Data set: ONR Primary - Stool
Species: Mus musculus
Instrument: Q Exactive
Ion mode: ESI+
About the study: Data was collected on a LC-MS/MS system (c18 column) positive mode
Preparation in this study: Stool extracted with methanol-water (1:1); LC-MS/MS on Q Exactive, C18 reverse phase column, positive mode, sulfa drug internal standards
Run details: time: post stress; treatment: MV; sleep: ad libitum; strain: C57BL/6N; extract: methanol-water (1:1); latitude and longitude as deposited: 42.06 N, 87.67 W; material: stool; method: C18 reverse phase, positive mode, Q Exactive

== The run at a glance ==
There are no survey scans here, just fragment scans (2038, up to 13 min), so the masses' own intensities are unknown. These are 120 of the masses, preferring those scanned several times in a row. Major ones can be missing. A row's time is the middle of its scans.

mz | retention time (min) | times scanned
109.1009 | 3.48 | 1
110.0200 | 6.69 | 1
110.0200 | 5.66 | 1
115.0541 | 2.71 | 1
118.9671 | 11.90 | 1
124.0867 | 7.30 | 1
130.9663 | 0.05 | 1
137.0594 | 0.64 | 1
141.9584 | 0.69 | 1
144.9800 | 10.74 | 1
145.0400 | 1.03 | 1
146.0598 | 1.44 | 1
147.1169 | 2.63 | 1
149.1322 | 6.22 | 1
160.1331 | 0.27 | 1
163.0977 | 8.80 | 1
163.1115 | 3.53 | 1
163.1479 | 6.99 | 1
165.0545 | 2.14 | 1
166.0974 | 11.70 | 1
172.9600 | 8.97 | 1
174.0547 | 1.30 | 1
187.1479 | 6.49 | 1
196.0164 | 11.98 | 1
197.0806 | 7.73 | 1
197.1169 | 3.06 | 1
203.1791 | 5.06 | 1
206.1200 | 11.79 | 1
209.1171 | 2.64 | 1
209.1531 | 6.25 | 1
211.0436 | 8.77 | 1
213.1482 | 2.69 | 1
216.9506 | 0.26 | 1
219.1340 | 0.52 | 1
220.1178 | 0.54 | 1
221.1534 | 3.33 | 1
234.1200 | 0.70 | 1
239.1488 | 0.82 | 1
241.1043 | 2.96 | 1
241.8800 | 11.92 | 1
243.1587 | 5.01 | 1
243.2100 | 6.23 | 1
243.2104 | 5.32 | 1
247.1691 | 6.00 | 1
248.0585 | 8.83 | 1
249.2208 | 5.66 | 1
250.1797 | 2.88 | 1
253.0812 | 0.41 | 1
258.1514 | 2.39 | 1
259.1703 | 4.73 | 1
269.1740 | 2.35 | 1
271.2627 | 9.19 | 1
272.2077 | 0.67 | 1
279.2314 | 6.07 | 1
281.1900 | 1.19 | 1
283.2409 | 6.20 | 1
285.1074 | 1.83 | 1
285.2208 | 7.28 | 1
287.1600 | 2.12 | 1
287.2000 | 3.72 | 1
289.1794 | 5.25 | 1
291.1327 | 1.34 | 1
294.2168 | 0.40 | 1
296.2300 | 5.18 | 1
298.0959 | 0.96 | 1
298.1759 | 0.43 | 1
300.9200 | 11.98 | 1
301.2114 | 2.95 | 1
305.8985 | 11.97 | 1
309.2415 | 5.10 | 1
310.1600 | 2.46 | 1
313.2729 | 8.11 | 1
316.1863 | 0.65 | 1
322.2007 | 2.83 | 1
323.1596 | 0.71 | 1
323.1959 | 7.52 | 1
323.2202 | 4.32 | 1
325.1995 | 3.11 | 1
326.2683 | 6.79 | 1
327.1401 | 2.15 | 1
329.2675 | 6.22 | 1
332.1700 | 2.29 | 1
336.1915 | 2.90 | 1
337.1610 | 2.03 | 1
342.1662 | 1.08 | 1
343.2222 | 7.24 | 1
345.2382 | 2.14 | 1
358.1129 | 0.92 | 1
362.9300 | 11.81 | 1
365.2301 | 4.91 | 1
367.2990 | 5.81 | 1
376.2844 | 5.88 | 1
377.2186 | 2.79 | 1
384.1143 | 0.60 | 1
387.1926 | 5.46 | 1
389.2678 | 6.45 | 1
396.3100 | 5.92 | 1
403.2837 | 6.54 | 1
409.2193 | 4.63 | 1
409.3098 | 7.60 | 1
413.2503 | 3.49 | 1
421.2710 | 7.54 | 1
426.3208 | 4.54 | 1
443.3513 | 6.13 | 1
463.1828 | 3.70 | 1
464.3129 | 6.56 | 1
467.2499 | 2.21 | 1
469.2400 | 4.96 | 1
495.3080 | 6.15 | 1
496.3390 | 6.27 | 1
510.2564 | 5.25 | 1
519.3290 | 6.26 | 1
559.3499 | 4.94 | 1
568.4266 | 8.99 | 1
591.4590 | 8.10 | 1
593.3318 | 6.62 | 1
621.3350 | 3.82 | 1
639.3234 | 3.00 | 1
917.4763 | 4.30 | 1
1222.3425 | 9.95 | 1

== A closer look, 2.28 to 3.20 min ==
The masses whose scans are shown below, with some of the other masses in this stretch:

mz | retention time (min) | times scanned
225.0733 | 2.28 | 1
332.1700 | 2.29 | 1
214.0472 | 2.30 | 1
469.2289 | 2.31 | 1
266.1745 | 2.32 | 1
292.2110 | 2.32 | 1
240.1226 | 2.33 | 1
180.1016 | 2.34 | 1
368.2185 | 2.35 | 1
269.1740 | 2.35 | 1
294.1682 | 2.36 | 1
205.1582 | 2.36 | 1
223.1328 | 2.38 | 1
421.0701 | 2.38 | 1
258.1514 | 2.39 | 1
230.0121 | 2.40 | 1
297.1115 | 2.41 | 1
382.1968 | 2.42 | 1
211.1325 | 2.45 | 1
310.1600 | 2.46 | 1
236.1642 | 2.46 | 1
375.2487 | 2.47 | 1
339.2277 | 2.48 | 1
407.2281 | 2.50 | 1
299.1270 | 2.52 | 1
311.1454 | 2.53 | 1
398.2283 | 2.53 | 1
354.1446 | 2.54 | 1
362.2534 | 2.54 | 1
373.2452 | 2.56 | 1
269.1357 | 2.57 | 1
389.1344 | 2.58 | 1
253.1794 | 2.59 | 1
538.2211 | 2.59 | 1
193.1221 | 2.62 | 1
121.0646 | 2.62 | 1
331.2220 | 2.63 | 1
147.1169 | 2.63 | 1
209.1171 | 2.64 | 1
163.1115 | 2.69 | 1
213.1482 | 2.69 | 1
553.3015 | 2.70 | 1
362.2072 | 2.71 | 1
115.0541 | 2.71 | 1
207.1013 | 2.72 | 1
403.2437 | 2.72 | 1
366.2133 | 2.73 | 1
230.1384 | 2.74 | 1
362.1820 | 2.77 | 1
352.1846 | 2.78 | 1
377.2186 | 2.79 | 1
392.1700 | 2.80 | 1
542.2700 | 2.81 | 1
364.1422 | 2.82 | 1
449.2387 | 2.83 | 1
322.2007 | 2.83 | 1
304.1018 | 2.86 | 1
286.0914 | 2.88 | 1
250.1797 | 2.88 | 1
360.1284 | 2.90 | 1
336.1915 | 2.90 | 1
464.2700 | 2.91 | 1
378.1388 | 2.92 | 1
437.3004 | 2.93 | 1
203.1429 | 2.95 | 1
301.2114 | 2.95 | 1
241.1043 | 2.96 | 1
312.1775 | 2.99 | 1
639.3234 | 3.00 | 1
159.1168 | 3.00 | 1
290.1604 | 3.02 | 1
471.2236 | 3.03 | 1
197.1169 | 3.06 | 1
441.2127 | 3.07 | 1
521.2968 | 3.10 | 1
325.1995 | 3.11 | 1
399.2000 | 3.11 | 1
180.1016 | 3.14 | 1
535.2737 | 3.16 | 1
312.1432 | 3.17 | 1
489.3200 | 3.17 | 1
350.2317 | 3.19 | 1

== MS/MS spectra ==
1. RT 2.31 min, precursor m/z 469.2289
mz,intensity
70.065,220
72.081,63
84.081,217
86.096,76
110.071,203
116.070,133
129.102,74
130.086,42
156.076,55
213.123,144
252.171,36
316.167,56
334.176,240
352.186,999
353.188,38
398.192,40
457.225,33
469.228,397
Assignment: Best ion formula, uncertain: C21H33N4O8+. The call may need more than this one scan. Confidence 0.55.
Annotated peaks:
70.065 = C4H8N+
72.081 = C4H10N+
84.081 = C5H10N+
86.096 = C5H12N+
110.071 = C5H8N3+
116.070 = C5H10NO2+
129.102 = C6H13N2O+
130.086 = C6H12NO2+
156.076 = C6H10N3O2+
213.123 = C10H17N2O3+
334.176 = C17H24N3O4+ loss of C4H9NO4
352.186 = C17H26N3O5+ loss of C4H7NO3
469.228 = C21H33N4O8+ precursor

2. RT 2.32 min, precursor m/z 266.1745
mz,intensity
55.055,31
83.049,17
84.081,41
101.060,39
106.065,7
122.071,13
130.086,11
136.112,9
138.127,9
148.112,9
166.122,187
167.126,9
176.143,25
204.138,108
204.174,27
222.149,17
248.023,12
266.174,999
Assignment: Composition C15H24NO3+; not identified further. Confidence 0.99.
Annotated peaks:
55.055 = C4H7+
83.049 = C5H7O+ loss of C10H17NO2
84.081 = C5H10N+ loss of C10H14O3
101.060 = C5H9O2+ loss of C10H15NO
130.086 = C6H12NO2+ loss of C9H12O
136.112 = C9H14N+ loss of C6H10O3
138.127 = C9H16N+ loss of C6H8O3
148.112 = C10H14N+ loss of C5H10O3
166.122 = C10H16NO+ loss of C5H8O2
176.143 = C12H18N+ loss of C3H6O3
204.138 = C13H18NO+ loss of C2H6O2
204.174 = C14H22N+ loss of CH2O3
222.149 = C13H20NO2+ loss of C2H4O
266.174 = C15H24NO3+ precursor

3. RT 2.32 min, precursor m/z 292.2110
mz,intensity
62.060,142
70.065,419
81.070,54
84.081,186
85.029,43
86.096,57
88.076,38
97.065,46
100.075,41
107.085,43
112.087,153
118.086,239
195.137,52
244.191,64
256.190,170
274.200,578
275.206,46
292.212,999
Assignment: C14H30NO5+; most likely C14H29NO5 as [M+H]+. No structure assigned. Confidence 0.89.
Annotated peaks:
62.060 = C2H8NO+
70.065 = C4H8N+
81.070 = C6H9+
84.081 = C5H10N+
85.029 = C4H5O2+
86.096 = C5H12N+
88.076 = C4H10NO+
97.065 = C6H9O+
100.075 = C5H10NO+ loss of C9H20O4
107.085 = C8H11+
118.086 = C5H12NO2+ loss of C9H18O3
244.191 = C13H26NO3+ loss of CH4O2
256.190 = C14H26NO3+ loss of 2 H2O
274.200 = C14H28NO4+ loss of H2O
292.212 = C14H30NO5+ precursor

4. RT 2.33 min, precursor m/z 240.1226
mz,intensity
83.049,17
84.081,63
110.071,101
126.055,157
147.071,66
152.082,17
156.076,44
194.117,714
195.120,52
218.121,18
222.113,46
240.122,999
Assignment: C12H18NO4+; most likely C12H17NO4 as [M+H]+. No structure assigned. Confidence 0.95. Likely class: Carboxylic acids and derivatives.
Annotated peaks:
84.081 = C5H10N+ loss of C7H8O4
126.055 = C6H8NO2+ loss of C6H10O2
194.117 = C11H16NO2+ loss of CH2O2
222.113 = C12H16NO3+ loss of H2O
240.122 = C12H18NO4+ precursor

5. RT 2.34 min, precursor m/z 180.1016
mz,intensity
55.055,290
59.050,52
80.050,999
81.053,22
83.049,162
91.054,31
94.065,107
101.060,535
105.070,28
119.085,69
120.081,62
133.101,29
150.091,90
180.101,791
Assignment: Composition C10H14NO2+; not identified further. Confidence 1.00.
Annotated peaks:
55.055 = C4H7+ loss of C6H7NO2
59.050 = C3H7O+ loss of C7H7NO
80.050 = C5H6N+ loss of C5H8O2
83.049 = C5H7O+ loss of C5H7NO
94.065 = C6H8N+ loss of C4H6O2
101.060 = C5H9O2+ loss of C5H5N
119.085 = C9H11+ loss of CH3NO2
120.081 = C8H10N+ loss of C2H4O2
150.091 = C9H12NO+ loss of CH2O
180.101 = C10H14NO2+ precursor
Ranked candidates for C10H14NO2 [M]+:
0.29 carboxybutylpyridinium, O=C(O)CCCC[n+]1ccccc1
0.71 other

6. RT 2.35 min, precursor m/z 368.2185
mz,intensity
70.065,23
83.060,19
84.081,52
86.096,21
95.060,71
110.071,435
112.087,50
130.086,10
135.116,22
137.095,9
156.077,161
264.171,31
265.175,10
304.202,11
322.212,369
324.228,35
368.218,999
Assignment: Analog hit: a known compound | CCCCCCCC(C)NC(Cc1cnc[nH]1)C(=O)O | [M+H]+ | delta +86.0004 | +C3H2O3. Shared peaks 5, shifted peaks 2. Formula C18H29N3O5, [M+H]+. The link is tentative.
Annotated peaks:
83.060 = C4H7N2+
95.060 = C5H7N2+
110.071 = C5H8N3+
112.087 = C5H10N3+
156.077 = C6H10N3O2+
322.212 = C17H28N3O3+ loss of CH2O2
324.228 = C17H30N3O3+ loss of CO2
368.218 = C18H30N3O5+ precursor

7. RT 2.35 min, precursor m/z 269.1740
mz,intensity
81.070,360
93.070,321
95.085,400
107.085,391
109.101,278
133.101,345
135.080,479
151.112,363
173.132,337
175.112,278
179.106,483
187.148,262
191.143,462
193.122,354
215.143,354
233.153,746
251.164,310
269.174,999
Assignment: C15H25O4+; most likely C15H24O4 as [M+H]+. No structure assigned. Confidence 0.89.
Annotated peaks:
81.070 = C6H9+ loss of C9H16O4
93.070 = C7H9+ loss of C8H16O4
95.085 = C7H11+ loss of C8H14O4
107.085 = C8H11+ loss of C7H14O4
109.101 = C8H13+ loss of C7H12O4
133.101 = C10H13+ loss of C5H12O4
135.080 = C9H11O+ loss of C6H14O3
151.112 = C10H15O+ loss of C5H10O3
173.132 = C13H17+
175.112 = C12H15O+
179.106 = C11H15O2+ loss of C4H10O2
187.148 = C14H19+
191.143 = C13H19O+ loss of C2H6O3
193.122 = C12H17O2+ loss of C3H8O2
215.143 = C15H19O+ loss of 3 H2O
233.153 = C15H21O2+ loss of 2 H2O
251.164 = C15H23O3+ loss of H2O
269.174 = C15H25O4+ precursor
Ranked candidates for C15H24O4 [M+H]+:
0.08 Deoxydihydro-artemisinin, CC1CCC2C(C)C(O)OC3OC4(C)CCC1C32O4
0.03 CC1CCC2C(C)COC3OC4(C)CCC1C32OO4
0.89 other

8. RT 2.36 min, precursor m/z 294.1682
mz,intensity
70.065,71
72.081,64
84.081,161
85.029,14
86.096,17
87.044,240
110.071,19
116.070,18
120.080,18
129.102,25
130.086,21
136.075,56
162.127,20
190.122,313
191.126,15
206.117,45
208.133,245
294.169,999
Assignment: Composition C16H24NO4+; not identified further. Confidence 0.98.
Annotated peaks:
70.065 = C4H8N+
72.081 = C4H10N+
84.081 = C5H10N+
85.029 = C4H5O2+
86.096 = C5H12N+
87.044 = C4H7O2+
116.070 = C5H10NO2+ loss of C11H14O2
120.080 = C8H10N+ loss of C8H14O4
130.086 = C6H12NO2+ loss of C10H12O2
136.075 = C8H10NO+ loss of C8H14O3
162.127 = C11H16N+ loss of C5H8O4
190.122 = C12H16NO+ loss of C4H8O3
206.117 = C12H16NO2+ loss of C4H8O2
208.133 = C12H18NO2+ loss of C4H6O2
294.169 = C16H24NO4+ precursor

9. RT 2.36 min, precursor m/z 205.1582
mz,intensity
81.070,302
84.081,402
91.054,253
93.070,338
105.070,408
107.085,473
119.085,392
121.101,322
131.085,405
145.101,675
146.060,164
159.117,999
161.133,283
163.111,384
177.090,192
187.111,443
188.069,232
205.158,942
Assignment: Mass differences fit C3H6 to 163.111, C2H6O to 159.117. Low-mass fragments fit 163.111 C11H15O+, 161.133 C12H17+, 159.117 C12H15+, 145.101 C11H13+, 131.085 C10H11+, 121.101 C9H13+, 119.085 C9H11+, 107.085 C8H11+, 105.070 C8H9+, 93.070 C7H9+, 91.054 C7H7+, 81.070 C6H9+. Commonly read as 91.054 (benzyl or tropylium), though other structures fit. No confident formula. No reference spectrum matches.

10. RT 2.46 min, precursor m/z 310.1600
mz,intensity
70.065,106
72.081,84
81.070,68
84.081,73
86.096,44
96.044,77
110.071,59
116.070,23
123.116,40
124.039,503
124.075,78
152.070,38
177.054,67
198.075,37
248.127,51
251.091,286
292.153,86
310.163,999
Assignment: Low-mass fragments fit 124.075 C7H10NO+, 124.039 C6H6NO2+, 123.116 C9H15+, 110.071 C5H8N3+, 96.044 C5H6NO+, 86.096 C5H12N+, 84.081 C5H10N+, 81.070 C6H9+, 72.081 C4H10N+, 70.065 C4H8N+. Commonly read as 70.065 (proline immonium), though other structures fit. No confident formula. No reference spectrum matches.

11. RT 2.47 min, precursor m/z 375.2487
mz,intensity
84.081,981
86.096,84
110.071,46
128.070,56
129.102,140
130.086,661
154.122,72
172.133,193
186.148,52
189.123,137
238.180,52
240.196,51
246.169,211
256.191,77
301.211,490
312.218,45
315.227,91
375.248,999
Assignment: C18H35N2O6+; most likely C18H34N2O6 as [M+H]+. No structure assigned. Confidence 0.95. Likely class: Carboxylic acids and derivatives.
Annotated peaks:
84.081 = C5H10N+
86.096 = C5H12N+
128.070 = C6H10NO2+
129.102 = C6H13N2O+
130.086 = C6H12NO2+
154.122 = C9H16NO+
172.133 = C9H18NO2+
186.148 = C10H20NO2+ loss of C8H15NO4
189.123 = C8H17N2O3+ loss of C10H18O3
238.180 = C14H24NO2+ loss of C4H11NO4
240.196 = C14H26NO2+ loss of C4H9NO4
246.169 = C12H24NO4+ loss of C6H11NO2
256.191 = C14H26NO3+ loss of C4H9NO3
301.211 = C15H29N2O4+ loss of C3H6O2
312.218 = C17H30NO4+ loss of CH5NO2
315.227 = C16H31N2O4+ loss of C2H4O2
375.248 = C18H35N2O6+ precursor

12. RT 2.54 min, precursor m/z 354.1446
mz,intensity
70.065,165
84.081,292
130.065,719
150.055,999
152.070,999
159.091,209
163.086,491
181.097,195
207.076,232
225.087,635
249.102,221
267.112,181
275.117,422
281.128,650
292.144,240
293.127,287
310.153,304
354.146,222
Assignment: C19H20N3O4+; most likely C19H19N3O4 as [M+H]+. No structure assigned. Confidence 0.87.
Annotated peaks:
70.065 = C4H8N+
84.081 = C5H10N+
130.065 = C9H8N+
150.055 = C8H8NO2+
152.070 = C8H10NO2+
159.091 = C10H11N2+ loss of C9H9NO4
163.086 = C9H11N2O+ loss of C10H9NO3
181.097 = C9H13N2O2+ loss of C10H7NO2
207.076 = C10H11N2O3+ loss of C9H9NO
225.087 = C10H13N2O4+ loss of C9H7N
249.102 = C16H13N2O+ loss of C3H7NO3
267.112 = C16H15N2O2+ loss of C3H5NO2
275.117 = C18H15N2O+ loss of CH5NO3
281.128 = C17H17N2O2+ loss of C2H3NO2
292.144 = C18H18N3O+ loss of CH2O3
354.146 = C19H20N3O4+ precursor
Ranked candidates for C19H19N3O4 [M+H]+:
0.46 Cc1ncc(CO)c(C2NC(C(=O)O)Cc3c2[nH]c2ccccc32)c1O
0.09 Cc1ncc(CO)c(C=NC(Cc2c[nH]c3ccccc23)C(=O)O)c1O
0.03 O=C(O)C1=CC(=CC=NC(Cc2c[nH]c3ccccc23)C(=O)O)CCN1
0.42 other

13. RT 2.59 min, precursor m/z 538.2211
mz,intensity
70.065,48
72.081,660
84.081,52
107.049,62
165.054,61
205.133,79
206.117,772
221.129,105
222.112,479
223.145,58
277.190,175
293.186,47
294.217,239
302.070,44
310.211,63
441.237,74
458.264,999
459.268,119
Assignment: C25H36N3O8S+; most likely C25H35N3O8S as [M+H]+. No structure assigned. Confidence 0.94.
Annotated peaks:
70.065 = C4H8N+
72.081 = C4H10N+
84.081 = C5H10N+
107.049 = C7H7O+
165.054 = C9H9O3+
205.133 = C12H17N2O+
206.117 = C12H16NO2+
221.129 = C12H17N2O2+
222.112 = C12H16NO3+
293.186 = C16H25N2O3+
294.217 = C16H28N3O2+
302.070 = C12H16NO6S+
441.237 = C25H33N2O5+ loss of H3NO3S
458.264 = C25H36N3O5+ loss of SO3

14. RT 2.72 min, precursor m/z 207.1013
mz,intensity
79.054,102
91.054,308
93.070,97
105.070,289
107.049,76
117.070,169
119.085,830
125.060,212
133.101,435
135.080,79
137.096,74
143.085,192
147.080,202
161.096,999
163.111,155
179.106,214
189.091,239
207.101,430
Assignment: Level 3: related to the [M+H]+ ion of Terrecyclic Acid, C=C1C(=O)CC2C3CCC(C(=O)O)C12CC3(C)C, with -C3H6 (-42.0470 Da). (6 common, 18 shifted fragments) So [M+H]+ of C12H14O3. The formula is firmer than the structure.
Annotated peaks:
79.054 = C6H7+ loss of C6H8O3
91.054 = C7H7+ loss of C5H8O3
93.070 = C7H9+ loss of C5H6O3
105.070 = C8H9+ loss of C4H6O3
117.070 = C9H9+ loss of C3H6O3
119.085 = C9H11+ loss of C3H4O3
133.101 = C10H13+ loss of C2H2O3
135.080 = C9H11O+ loss of C3H4O2
143.085 = C11H11+ loss of CH2O2 + H2O
147.080 = C10H11O+ loss of C2H4O2
161.096 = C11H13O+ loss of CH2O2
179.106 = C11H15O2+ loss of CO
189.091 = C12H13O2+ loss of H2O
207.101 = C12H15O3+ precursor

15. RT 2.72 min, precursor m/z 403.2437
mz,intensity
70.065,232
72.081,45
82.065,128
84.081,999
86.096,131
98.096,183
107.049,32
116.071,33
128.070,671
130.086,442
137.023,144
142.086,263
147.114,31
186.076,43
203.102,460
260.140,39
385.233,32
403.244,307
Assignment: Best formula C19H34N2O7 as [M+H]+; not identified further.
Annotated peaks:
70.065 = C4H8N+
72.081 = C4H10N+
82.065 = C5H8N+
84.081 = C5H10N+
86.096 = C5H12N+
98.096 = C6H12N+
128.070 = C6H10NO2+
130.086 = C6H12NO2+
137.023 = C7H5O3+
142.086 = C7H12NO2+
186.076 = C8H12NO4+
203.102 = C8H15N2O4+
403.244 = C19H35N2O7+ precursor

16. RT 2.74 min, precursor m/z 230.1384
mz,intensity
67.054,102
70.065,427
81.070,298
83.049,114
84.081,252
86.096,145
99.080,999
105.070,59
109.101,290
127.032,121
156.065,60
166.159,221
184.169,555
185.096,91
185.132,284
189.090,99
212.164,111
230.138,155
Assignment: Composition C11H20NO4+; not identified further. Confidence 0.97.
Annotated peaks:
67.054 = C5H7+ loss of C6H13NO4
70.065 = C4H8N+ loss of C7H12O4
81.070 = C6H9+ loss of C5H11NO4
83.049 = C5H7O+ loss of C6H13NO3
84.081 = C5H10N+ loss of C6H10O4
86.096 = C5H12N+ loss of C6H8O4
99.080 = C6H11O+ loss of C5H9NO3
105.070 = C8H9+
109.101 = C8H13+ loss of C3H7NO4
156.065 = C7H10NO3+ loss of C4H10O
230.138 = C11H20NO4+ precursor

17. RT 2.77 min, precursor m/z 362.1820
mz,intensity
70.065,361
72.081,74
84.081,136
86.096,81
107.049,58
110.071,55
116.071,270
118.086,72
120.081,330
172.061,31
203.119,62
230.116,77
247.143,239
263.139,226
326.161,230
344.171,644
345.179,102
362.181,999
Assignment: C17H24N5O4+ fits the precursor's mass; [M+H]+ of C17H23N5O4. Structure not assigned.
Annotated peaks:
70.065 = C4H8N+
72.081 = C4H10N+
84.081 = C5H10N+
86.096 = C5H12N+
107.049 = C7H7O+
110.071 = C5H8N3+
116.071 = C5H10NO2+
118.086 = C5H12NO2+
120.081 = C8H10N+
230.116 = C12H14N4O+•
247.143 = C14H19N2O2+ loss of C3H5N3O2
263.139 = C14H19N2O3+ loss of C3H5N3O
326.161 = C17H20N5O2+ loss of 2 H2O
344.171 = C17H22N5O3+ loss of H2O
345.179 = C17H23N5O3+•
362.181 = C17H24N5O4+ precursor

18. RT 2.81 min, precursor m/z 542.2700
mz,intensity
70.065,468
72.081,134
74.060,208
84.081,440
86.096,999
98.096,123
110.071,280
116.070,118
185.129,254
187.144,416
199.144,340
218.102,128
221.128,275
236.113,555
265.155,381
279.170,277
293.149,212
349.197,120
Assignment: C25H40N3O10+; most likely C25H39N3O10 as [M+H]+. No structure assigned. Confidence 0.93. Likely class: Carboxylic acids and derivatives.
Annotated peaks:
70.065 = C4H8N+
72.081 = C4H10N+
74.060 = C3H8NO+
84.081 = C5H10N+
86.096 = C5H12N+
98.096 = C6H12N+
110.071 = C5H8N3+
116.070 = C5H10NO2+
185.129 = C9H17N2O2+
187.144 = C9H19N2O2+
199.144 = C10H19N2O2+
218.102 = C9H16NO5+
221.128 = C12H17N2O2+
236.113 = C9H18NO6+
265.155 = C14H21N2O3+
279.170 = C15H23N2O3+
293.149 = C15H21N2O4+
349.197 = C15H29N2O7+ loss of C10H11NO3
Ranked candidates for C25H39N3O10 [M+H]+:
0.12 CC(C)CC(NC(=O)C(NCC(=O)C(O)C(O)C(O)CO)C(C)O)C(=O)NC(Cc1ccccc1)C(=O)O (in silico)
0.04 CCC(C)C(NC(=O)C(NCC(=O)C(O)C(O)C(O)CO)C(C)O)C(=O)NC(Cc1ccccc1)C(=O)O (in silico)
0.84 other

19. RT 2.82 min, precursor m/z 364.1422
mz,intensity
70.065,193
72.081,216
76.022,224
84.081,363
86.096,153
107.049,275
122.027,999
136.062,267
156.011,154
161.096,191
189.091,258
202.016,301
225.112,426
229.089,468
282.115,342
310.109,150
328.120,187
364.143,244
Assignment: Best ion formula, uncertain: C15H26NO7S+. Confidence 0.50.
Annotated peaks:
70.065 = C4H8N+
72.081 = C4H10N+
76.022 = C2H6NS+
84.081 = C5H10N+
86.096 = C5H12N+
107.049 = C7H7O+
122.027 = C3H8NO2S+
156.011 = C6H6NO2S+
161.096 = C11H13O+
189.091 = C12H13O2+
202.016 = C7H8NO4S+ loss of C8H18O3
225.112 = C12H17O4+ loss of C3H9NO3S
229.089 = C11H17O3S+ loss of C4H9NO4
282.115 = C14H20NO3S+
328.120 = C15H22NO5S+ loss of 2 H2O
364.143 = C15H26NO7S+ precursor

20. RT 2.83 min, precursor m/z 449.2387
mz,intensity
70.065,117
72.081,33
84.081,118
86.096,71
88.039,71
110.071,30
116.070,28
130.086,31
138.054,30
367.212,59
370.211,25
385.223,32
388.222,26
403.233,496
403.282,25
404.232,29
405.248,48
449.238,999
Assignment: Mass differences fit CH2O2 to 403.233. Candidate ion formulas, none certain: C22H33N4O6+ 0.67. Top candidate: [M+H]+ of C22H32N4O6. Under C22H33N4O6+: fragments: 405.248 C21H33N4O4+, 403.233 C21H31N4O4+, 388.222 C21H30N3O4+, 385.223 C21H29N4O3+, 370.211 C21H28N3O3+, 138.054 C7H8NO2+, 130.086 C6H12NO2+, 116.070 C5H10NO2+, 110.071 C5H8N3+, 88.039 C3H6NO2+, 86.096 C5H12N+, 84.081 C5H10N+, 72.081 C4H10N+, 70.065 C4H8N+. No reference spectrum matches.

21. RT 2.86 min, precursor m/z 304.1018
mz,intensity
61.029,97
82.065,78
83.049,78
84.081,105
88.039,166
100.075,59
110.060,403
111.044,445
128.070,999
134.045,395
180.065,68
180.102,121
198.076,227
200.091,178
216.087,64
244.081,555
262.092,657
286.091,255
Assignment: Composition C12H18NO8+; not identified further. Confidence 0.99.
Annotated peaks:
61.029 = C2H5O2+
82.065 = C5H8N+
83.049 = C5H7O+
84.081 = C5H10N+
88.039 = C3H6NO2+
100.075 = C5H10NO+
110.060 = C6H8NO+ loss of C6H10O7
111.044 = C6H7O2+ loss of C6H11NO6
128.070 = C6H10NO2+ loss of C6H8O6
134.045 = C4H8NO4+ loss of C8H10O4
180.065 = C9H10NO3+ loss of C3H8O5
180.102 = C10H14NO2+ loss of C2H4O6
198.076 = C9H12NO4+ loss of C3H6O4
200.091 = C9H14NO4+ loss of C3H4O4
216.087 = C9H14NO5+ loss of C3H4O3
244.081 = C10H14NO6+ loss of C2H4O2
262.092 = C10H16NO7+ loss of C2H2O
286.091 = C12H16NO7+ loss of H2O

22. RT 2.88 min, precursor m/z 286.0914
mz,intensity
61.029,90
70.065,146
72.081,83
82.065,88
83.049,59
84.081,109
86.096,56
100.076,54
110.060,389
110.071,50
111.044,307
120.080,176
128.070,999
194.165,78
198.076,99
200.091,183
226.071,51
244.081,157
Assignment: Composition C12H16NO7+; not identified further. Confidence 0.99.
Annotated peaks:
61.029 = C2H5O2+
70.065 = C4H8N+
72.081 = C4H10N+
82.065 = C5H8N+
83.049 = C5H7O+
84.081 = C5H10N+
86.096 = C5H12N+ loss of C7H4O7
100.076 = C5H10NO+ loss of C7H6O6
110.060 = C6H8NO+ loss of C6H8O6
111.044 = C6H7O2+ loss of C6H9NO5
120.080 = C8H10N+ loss of C4H6O7
128.070 = C6H10NO2+ loss of C6H6O5
198.076 = C9H12NO4+ loss of C3H4O3
200.091 = C9H14NO4+ loss of C3H2O3
226.071 = C10H12NO5+ loss of C2H4O2
244.081 = C10H14NO6+ loss of C2H2O

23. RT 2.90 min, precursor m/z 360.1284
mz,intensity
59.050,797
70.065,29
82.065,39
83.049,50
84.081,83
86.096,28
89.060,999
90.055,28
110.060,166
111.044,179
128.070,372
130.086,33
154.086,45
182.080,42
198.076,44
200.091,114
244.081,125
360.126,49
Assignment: Best ion formula, uncertain: C15H22NO9+. This ion alone may not settle the call. Confidence 0.89.
Annotated peaks:
59.050 = C3H7O+
83.049 = C5H7O+
84.081 = C5H10N+
89.060 = C4H9O2+
110.060 = C6H8NO+
111.044 = C6H7O2+
128.070 = C6H10NO2+
154.086 = C8H12NO2+
182.080 = C9H12NO3+ loss of C6H10O6
198.076 = C9H12NO4+ loss of C6H10O5
200.091 = C9H14NO4+ loss of C6H8O5
244.081 = C10H14NO6+ loss of C5H8O3
360.126 = C15H22NO9+ precursor

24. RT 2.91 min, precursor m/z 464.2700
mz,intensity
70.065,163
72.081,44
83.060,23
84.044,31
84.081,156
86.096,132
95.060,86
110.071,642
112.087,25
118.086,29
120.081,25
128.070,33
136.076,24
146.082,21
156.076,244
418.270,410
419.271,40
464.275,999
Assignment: Low-mass fragments fit 156.076 C6H10N3O2+, 128.070 C6H10NO2+, 110.071 C5H8N3+, 95.060 C5H7N2+, 86.096 C5H12N+, 84.081 C5H10N+, 72.081 C4H10N+, 70.065 C4H8N+. Commonly read as 110.071 (histidine immonium), 86.096 (leucine or isoleucine immonium), 84.081 (lysine or pipecolate immonium), though other structures fit. No confident formula. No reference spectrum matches.

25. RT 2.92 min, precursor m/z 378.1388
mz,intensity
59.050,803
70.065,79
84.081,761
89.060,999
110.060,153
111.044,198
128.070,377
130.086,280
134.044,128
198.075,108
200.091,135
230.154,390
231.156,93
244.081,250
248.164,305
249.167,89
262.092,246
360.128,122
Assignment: Composition C15H24NO10+; not identified further. Confidence 0.92. Likely class: Carboxylic acids and derivatives.
Annotated peaks:
59.050 = C3H7O+
70.065 = C4H8N+
84.081 = C5H10N+
89.060 = C4H9O2+
110.060 = C6H8NO+
111.044 = C6H7O2+
128.070 = C6H10NO2+
130.086 = C6H12NO2+
134.044 = C4H8NO4+
198.075 = C9H12NO4+ loss of C6H12O6
200.091 = C9H14NO4+ loss of C6H10O6
244.081 = C10H14NO6+ loss of C5H10O4
262.092 = C10H16NO7+ loss of C5H8O3
360.128 = C15H22NO9+ loss of H2O

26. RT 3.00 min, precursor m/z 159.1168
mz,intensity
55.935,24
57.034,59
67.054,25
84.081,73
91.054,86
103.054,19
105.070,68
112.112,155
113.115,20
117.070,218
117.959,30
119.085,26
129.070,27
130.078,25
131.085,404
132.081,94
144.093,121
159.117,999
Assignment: Mass differences fit C2H4 to 131.085, C3H6 to 117.070, C5H8 to 91.054. Low-mass fragments fit 131.085 C10H11+, 129.070 C10H9+, 119.085 C9H11+, 117.070 C9H9+, 105.070 C8H9+, 91.054 C7H7+, 67.054 C5H7+. Commonly read as 91.054 (benzyl or tropylium), though other structures fit. No confident formula. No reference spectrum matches.

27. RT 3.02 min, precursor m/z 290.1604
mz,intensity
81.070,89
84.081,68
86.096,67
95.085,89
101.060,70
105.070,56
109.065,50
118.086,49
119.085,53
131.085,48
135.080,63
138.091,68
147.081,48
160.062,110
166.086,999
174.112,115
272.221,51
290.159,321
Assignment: Low-mass fragments fit 174.112 C8H16NO3+, 160.062 C7H6N5+, 138.091 C8H12NO+, 101.060 C5H9O2+, 95.085 C7H11+, 86.096 C5H12N+, 84.081 C5H10N+, 81.070 C6H9+. Candidate ion formulas, none certain: C14H20N5O2+ 0.45. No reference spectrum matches.

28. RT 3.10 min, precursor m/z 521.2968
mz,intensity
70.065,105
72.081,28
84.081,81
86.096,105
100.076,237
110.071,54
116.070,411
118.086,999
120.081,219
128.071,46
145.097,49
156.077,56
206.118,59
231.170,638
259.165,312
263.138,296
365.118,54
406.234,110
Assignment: C26H41N4O7+; most likely C26H40N4O7 as [M+H]+. No structure assigned. Confidence 0.99. Likely class: Carboxylic acids and derivatives.
Annotated peaks:
70.065 = C4H8N+
84.081 = C5H10N+
86.096 = C5H12N+
100.076 = C5H10NO+
110.071 = C5H8N3+
116.070 = C5H10NO2+
118.086 = C5H12NO2+
120.081 = C8H10N+
128.071 = C6H10NO2+
145.097 = C6H13N2O2+
156.077 = C6H10N3O2+
231.170 = C11H23N2O3+
259.165 = C12H23N2O4+
263.138 = C14H19N2O3+
406.234 = C21H32N3O5+ loss of C5H9NO2

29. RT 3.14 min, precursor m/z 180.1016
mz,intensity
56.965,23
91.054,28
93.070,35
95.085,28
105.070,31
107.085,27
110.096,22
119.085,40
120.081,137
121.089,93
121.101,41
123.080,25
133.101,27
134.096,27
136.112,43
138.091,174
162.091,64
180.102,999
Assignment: Composition C10H14NO2+; not identified further. Confidence 0.99.
Annotated peaks:
91.054 = C7H7+ loss of C3H7NO2
93.070 = C7H9+ loss of C3H5NO2
95.085 = C7H11+ loss of C3H3NO2
105.070 = C8H9+ loss of C2H5NO2
107.085 = C8H11+ loss of C2H3NO2
110.096 = C7H12N+ loss of C3H2O2
119.085 = C9H11+ loss of CH3NO2
120.081 = C8H10N+ loss of C2H4O2
121.089 = C8H11N+•
121.101 = C9H13+ loss of CHNO2
123.080 = C8H11O+ loss of C2H3NO
134.096 = C9H12N+ loss of CH2O2
136.112 = C9H14N+ loss of CO2
138.091 = C8H12NO+ loss of C2H2O
162.091 = C10H12NO+ loss of H2O
180.102 = C10H14NO2+ precursor

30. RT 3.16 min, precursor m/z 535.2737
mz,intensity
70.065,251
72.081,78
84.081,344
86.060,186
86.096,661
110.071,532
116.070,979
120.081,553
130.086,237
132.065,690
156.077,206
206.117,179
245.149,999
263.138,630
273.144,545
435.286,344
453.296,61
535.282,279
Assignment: C26H39N4O8+; most likely C26H38N4O8 as [M+H]+. No structure assigned. Confidence 0.92.
Annotated peaks:
70.065 = C4H8N+
72.081 = C4H10N+
84.081 = C5H10N+
86.060 = C4H8NO+
86.096 = C5H12N+
110.071 = C5H8N3+
116.070 = C5H10NO2+
120.081 = C8H10N+
130.086 = C6H12NO2+
132.065 = C5H10NO3+
156.077 = C6H10N3O2+
206.117 = C12H16NO2+
245.149 = C11H21N2O4+
263.138 = C14H19N2O3+
273.144 = C12H21N2O5+
435.286 = C24H39N2O5+ loss of C2N2O3
535.282 = C26H39N4O8+ precursor

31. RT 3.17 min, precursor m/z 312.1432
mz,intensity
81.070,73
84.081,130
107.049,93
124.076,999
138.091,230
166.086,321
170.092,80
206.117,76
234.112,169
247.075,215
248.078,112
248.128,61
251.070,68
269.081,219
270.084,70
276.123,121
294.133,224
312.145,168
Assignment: Composition C15H22NO6+; not identified further. Confidence 0.99.
Annotated peaks:
81.070 = C6H9+
84.081 = C5H10N+
107.049 = C7H7O+
124.076 = C7H10NO+ loss of C8H12O5
138.091 = C8H12NO+ loss of C7H10O5
166.086 = C9H12NO2+ loss of C6H10O4
206.117 = C12H16NO2+ loss of C3H6O4
234.112 = C13H16NO3+ loss of C2H6O3
248.128 = C14H18NO3+ loss of CH2O2 + H2O
276.123 = C15H18NO4+ loss of 2 H2O
294.133 = C15H20NO5+ loss of H2O
312.145 = C15H22NO6+ precursor

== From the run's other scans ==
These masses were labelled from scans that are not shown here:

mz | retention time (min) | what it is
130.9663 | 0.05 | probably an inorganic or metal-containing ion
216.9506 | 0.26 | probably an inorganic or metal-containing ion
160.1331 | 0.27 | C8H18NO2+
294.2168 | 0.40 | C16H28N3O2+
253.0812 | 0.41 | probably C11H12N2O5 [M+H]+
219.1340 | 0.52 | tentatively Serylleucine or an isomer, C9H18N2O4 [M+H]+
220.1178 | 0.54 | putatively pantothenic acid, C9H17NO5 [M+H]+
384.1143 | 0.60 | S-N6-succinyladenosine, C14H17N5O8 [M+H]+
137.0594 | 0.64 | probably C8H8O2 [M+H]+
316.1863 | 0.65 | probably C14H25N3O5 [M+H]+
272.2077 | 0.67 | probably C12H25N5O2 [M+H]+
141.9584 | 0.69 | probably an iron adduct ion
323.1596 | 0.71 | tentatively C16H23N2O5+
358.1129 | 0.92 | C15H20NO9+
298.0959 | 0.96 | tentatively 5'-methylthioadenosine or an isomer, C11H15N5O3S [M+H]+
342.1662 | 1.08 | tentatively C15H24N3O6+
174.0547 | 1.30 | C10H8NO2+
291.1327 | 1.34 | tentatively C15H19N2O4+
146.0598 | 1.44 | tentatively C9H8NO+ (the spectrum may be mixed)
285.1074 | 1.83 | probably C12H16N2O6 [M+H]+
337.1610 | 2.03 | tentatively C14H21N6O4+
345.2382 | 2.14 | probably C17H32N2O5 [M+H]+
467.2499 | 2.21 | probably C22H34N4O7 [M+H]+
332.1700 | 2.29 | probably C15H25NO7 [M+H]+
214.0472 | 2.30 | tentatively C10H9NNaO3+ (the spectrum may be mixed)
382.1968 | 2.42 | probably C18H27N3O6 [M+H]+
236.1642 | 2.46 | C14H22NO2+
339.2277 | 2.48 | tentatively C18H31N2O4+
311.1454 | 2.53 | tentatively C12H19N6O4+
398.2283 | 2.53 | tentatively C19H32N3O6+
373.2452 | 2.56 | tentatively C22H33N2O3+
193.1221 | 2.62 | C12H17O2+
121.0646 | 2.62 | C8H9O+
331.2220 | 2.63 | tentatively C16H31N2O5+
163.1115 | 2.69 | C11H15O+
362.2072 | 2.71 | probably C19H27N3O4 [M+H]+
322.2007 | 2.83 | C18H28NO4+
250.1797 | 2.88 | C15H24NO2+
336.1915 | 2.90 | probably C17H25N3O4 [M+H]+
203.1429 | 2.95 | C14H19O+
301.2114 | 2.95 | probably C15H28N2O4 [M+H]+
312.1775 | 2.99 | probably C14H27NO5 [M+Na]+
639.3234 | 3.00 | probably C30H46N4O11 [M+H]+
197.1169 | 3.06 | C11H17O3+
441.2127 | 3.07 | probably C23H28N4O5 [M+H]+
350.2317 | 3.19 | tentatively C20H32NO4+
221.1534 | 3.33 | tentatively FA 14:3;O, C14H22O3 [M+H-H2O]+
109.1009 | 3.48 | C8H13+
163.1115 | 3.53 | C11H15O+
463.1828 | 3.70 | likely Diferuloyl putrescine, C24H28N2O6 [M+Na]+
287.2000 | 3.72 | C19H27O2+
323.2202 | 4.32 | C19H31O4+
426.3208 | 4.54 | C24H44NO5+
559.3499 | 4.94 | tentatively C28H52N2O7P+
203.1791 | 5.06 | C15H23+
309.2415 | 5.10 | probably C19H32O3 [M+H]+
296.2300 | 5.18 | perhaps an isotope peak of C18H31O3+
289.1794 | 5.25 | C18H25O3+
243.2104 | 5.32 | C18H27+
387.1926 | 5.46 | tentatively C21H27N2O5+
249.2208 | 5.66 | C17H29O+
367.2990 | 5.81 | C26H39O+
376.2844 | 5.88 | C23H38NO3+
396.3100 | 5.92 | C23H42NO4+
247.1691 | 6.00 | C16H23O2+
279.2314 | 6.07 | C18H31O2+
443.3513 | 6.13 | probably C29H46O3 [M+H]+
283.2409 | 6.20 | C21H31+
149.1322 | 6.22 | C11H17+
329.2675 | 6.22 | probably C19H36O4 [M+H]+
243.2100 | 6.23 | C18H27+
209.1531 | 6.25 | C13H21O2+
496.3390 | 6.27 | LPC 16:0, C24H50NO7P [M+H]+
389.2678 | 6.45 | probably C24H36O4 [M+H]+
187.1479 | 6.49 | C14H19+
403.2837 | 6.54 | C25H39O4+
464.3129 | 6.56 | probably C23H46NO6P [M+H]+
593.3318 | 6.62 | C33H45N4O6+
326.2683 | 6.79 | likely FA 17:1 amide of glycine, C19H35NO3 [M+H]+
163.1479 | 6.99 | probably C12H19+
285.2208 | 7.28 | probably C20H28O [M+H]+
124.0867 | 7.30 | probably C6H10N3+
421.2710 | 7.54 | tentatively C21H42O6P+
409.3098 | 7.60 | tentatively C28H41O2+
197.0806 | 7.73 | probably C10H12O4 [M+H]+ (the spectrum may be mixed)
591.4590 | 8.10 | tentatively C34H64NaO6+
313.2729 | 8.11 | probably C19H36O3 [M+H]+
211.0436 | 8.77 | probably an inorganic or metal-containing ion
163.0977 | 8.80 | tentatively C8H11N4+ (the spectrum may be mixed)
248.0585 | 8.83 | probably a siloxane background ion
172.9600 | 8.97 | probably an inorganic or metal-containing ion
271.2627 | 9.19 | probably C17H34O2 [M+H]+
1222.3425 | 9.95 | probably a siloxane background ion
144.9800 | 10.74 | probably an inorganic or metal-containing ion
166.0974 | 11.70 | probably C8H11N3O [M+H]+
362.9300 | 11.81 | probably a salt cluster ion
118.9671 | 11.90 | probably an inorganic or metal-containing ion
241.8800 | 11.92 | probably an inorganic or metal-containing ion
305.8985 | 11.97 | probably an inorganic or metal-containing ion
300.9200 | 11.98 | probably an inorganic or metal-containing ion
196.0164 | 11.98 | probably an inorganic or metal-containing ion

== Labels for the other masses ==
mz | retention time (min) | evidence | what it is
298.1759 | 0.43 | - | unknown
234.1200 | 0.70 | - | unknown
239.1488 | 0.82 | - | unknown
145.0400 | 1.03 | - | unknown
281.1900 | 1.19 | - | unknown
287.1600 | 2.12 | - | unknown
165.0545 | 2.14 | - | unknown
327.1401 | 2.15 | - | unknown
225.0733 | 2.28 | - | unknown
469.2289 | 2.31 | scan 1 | tentatively C21H33N4O8+
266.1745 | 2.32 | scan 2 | C15H24NO3+
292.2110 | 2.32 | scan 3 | probably C14H29NO5 [M+H]+
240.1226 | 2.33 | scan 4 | probably C12H17NO4 [M+H]+
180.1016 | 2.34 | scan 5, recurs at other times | C10H14NO2+ (perhaps background, or a peak's tail)
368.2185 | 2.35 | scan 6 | probably C18H29N3O5 [M+H]+
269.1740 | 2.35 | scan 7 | probably C15H24O4 [M+H]+
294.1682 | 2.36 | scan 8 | C16H24NO4+
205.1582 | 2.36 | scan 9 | unknown
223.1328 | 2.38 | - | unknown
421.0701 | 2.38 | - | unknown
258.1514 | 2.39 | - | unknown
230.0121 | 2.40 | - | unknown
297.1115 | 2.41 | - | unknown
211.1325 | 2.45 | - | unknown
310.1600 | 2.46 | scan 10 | unknown
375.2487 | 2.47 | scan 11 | probably C18H34N2O6 [M+H]+
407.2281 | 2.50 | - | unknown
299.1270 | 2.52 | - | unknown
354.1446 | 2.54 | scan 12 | probably C19H19N3O4 [M+H]+
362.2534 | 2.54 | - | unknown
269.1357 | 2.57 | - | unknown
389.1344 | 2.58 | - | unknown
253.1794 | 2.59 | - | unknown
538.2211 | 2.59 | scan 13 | probably C25H35N3O8S [M+H]+
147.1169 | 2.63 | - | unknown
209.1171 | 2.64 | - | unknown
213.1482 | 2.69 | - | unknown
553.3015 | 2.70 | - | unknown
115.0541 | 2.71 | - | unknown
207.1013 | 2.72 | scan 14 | probably C12H14O3 [M+H]+
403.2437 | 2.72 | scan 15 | probably C19H34N2O7 [M+H]+
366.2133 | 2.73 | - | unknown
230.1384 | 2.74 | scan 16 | C11H20NO4+
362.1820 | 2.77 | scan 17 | probably C17H23N5O4 [M+H]+
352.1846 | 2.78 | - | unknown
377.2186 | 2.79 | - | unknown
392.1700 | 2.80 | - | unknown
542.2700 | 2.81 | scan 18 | probably C25H39N3O10 [M+H]+
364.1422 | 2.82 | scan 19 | tentatively C15H26NO7S+
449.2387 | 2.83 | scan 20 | unknown
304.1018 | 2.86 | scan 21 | C12H18NO8+
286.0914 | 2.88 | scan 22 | C12H16NO7+
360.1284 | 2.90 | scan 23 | tentatively C15H22NO9+
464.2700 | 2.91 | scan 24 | unknown
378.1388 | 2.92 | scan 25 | C15H24NO10+
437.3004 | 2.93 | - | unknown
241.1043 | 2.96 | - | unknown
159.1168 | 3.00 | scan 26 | unknown
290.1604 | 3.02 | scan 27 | unknown
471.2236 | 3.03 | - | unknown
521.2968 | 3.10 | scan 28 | probably C26H40N4O7 [M+H]+
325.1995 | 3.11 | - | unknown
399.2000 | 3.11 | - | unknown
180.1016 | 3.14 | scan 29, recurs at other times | C10H14NO2+ (perhaps background, or a peak's tail)
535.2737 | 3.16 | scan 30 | probably C26H38N4O8 [M+H]+
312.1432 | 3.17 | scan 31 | C15H22NO6+
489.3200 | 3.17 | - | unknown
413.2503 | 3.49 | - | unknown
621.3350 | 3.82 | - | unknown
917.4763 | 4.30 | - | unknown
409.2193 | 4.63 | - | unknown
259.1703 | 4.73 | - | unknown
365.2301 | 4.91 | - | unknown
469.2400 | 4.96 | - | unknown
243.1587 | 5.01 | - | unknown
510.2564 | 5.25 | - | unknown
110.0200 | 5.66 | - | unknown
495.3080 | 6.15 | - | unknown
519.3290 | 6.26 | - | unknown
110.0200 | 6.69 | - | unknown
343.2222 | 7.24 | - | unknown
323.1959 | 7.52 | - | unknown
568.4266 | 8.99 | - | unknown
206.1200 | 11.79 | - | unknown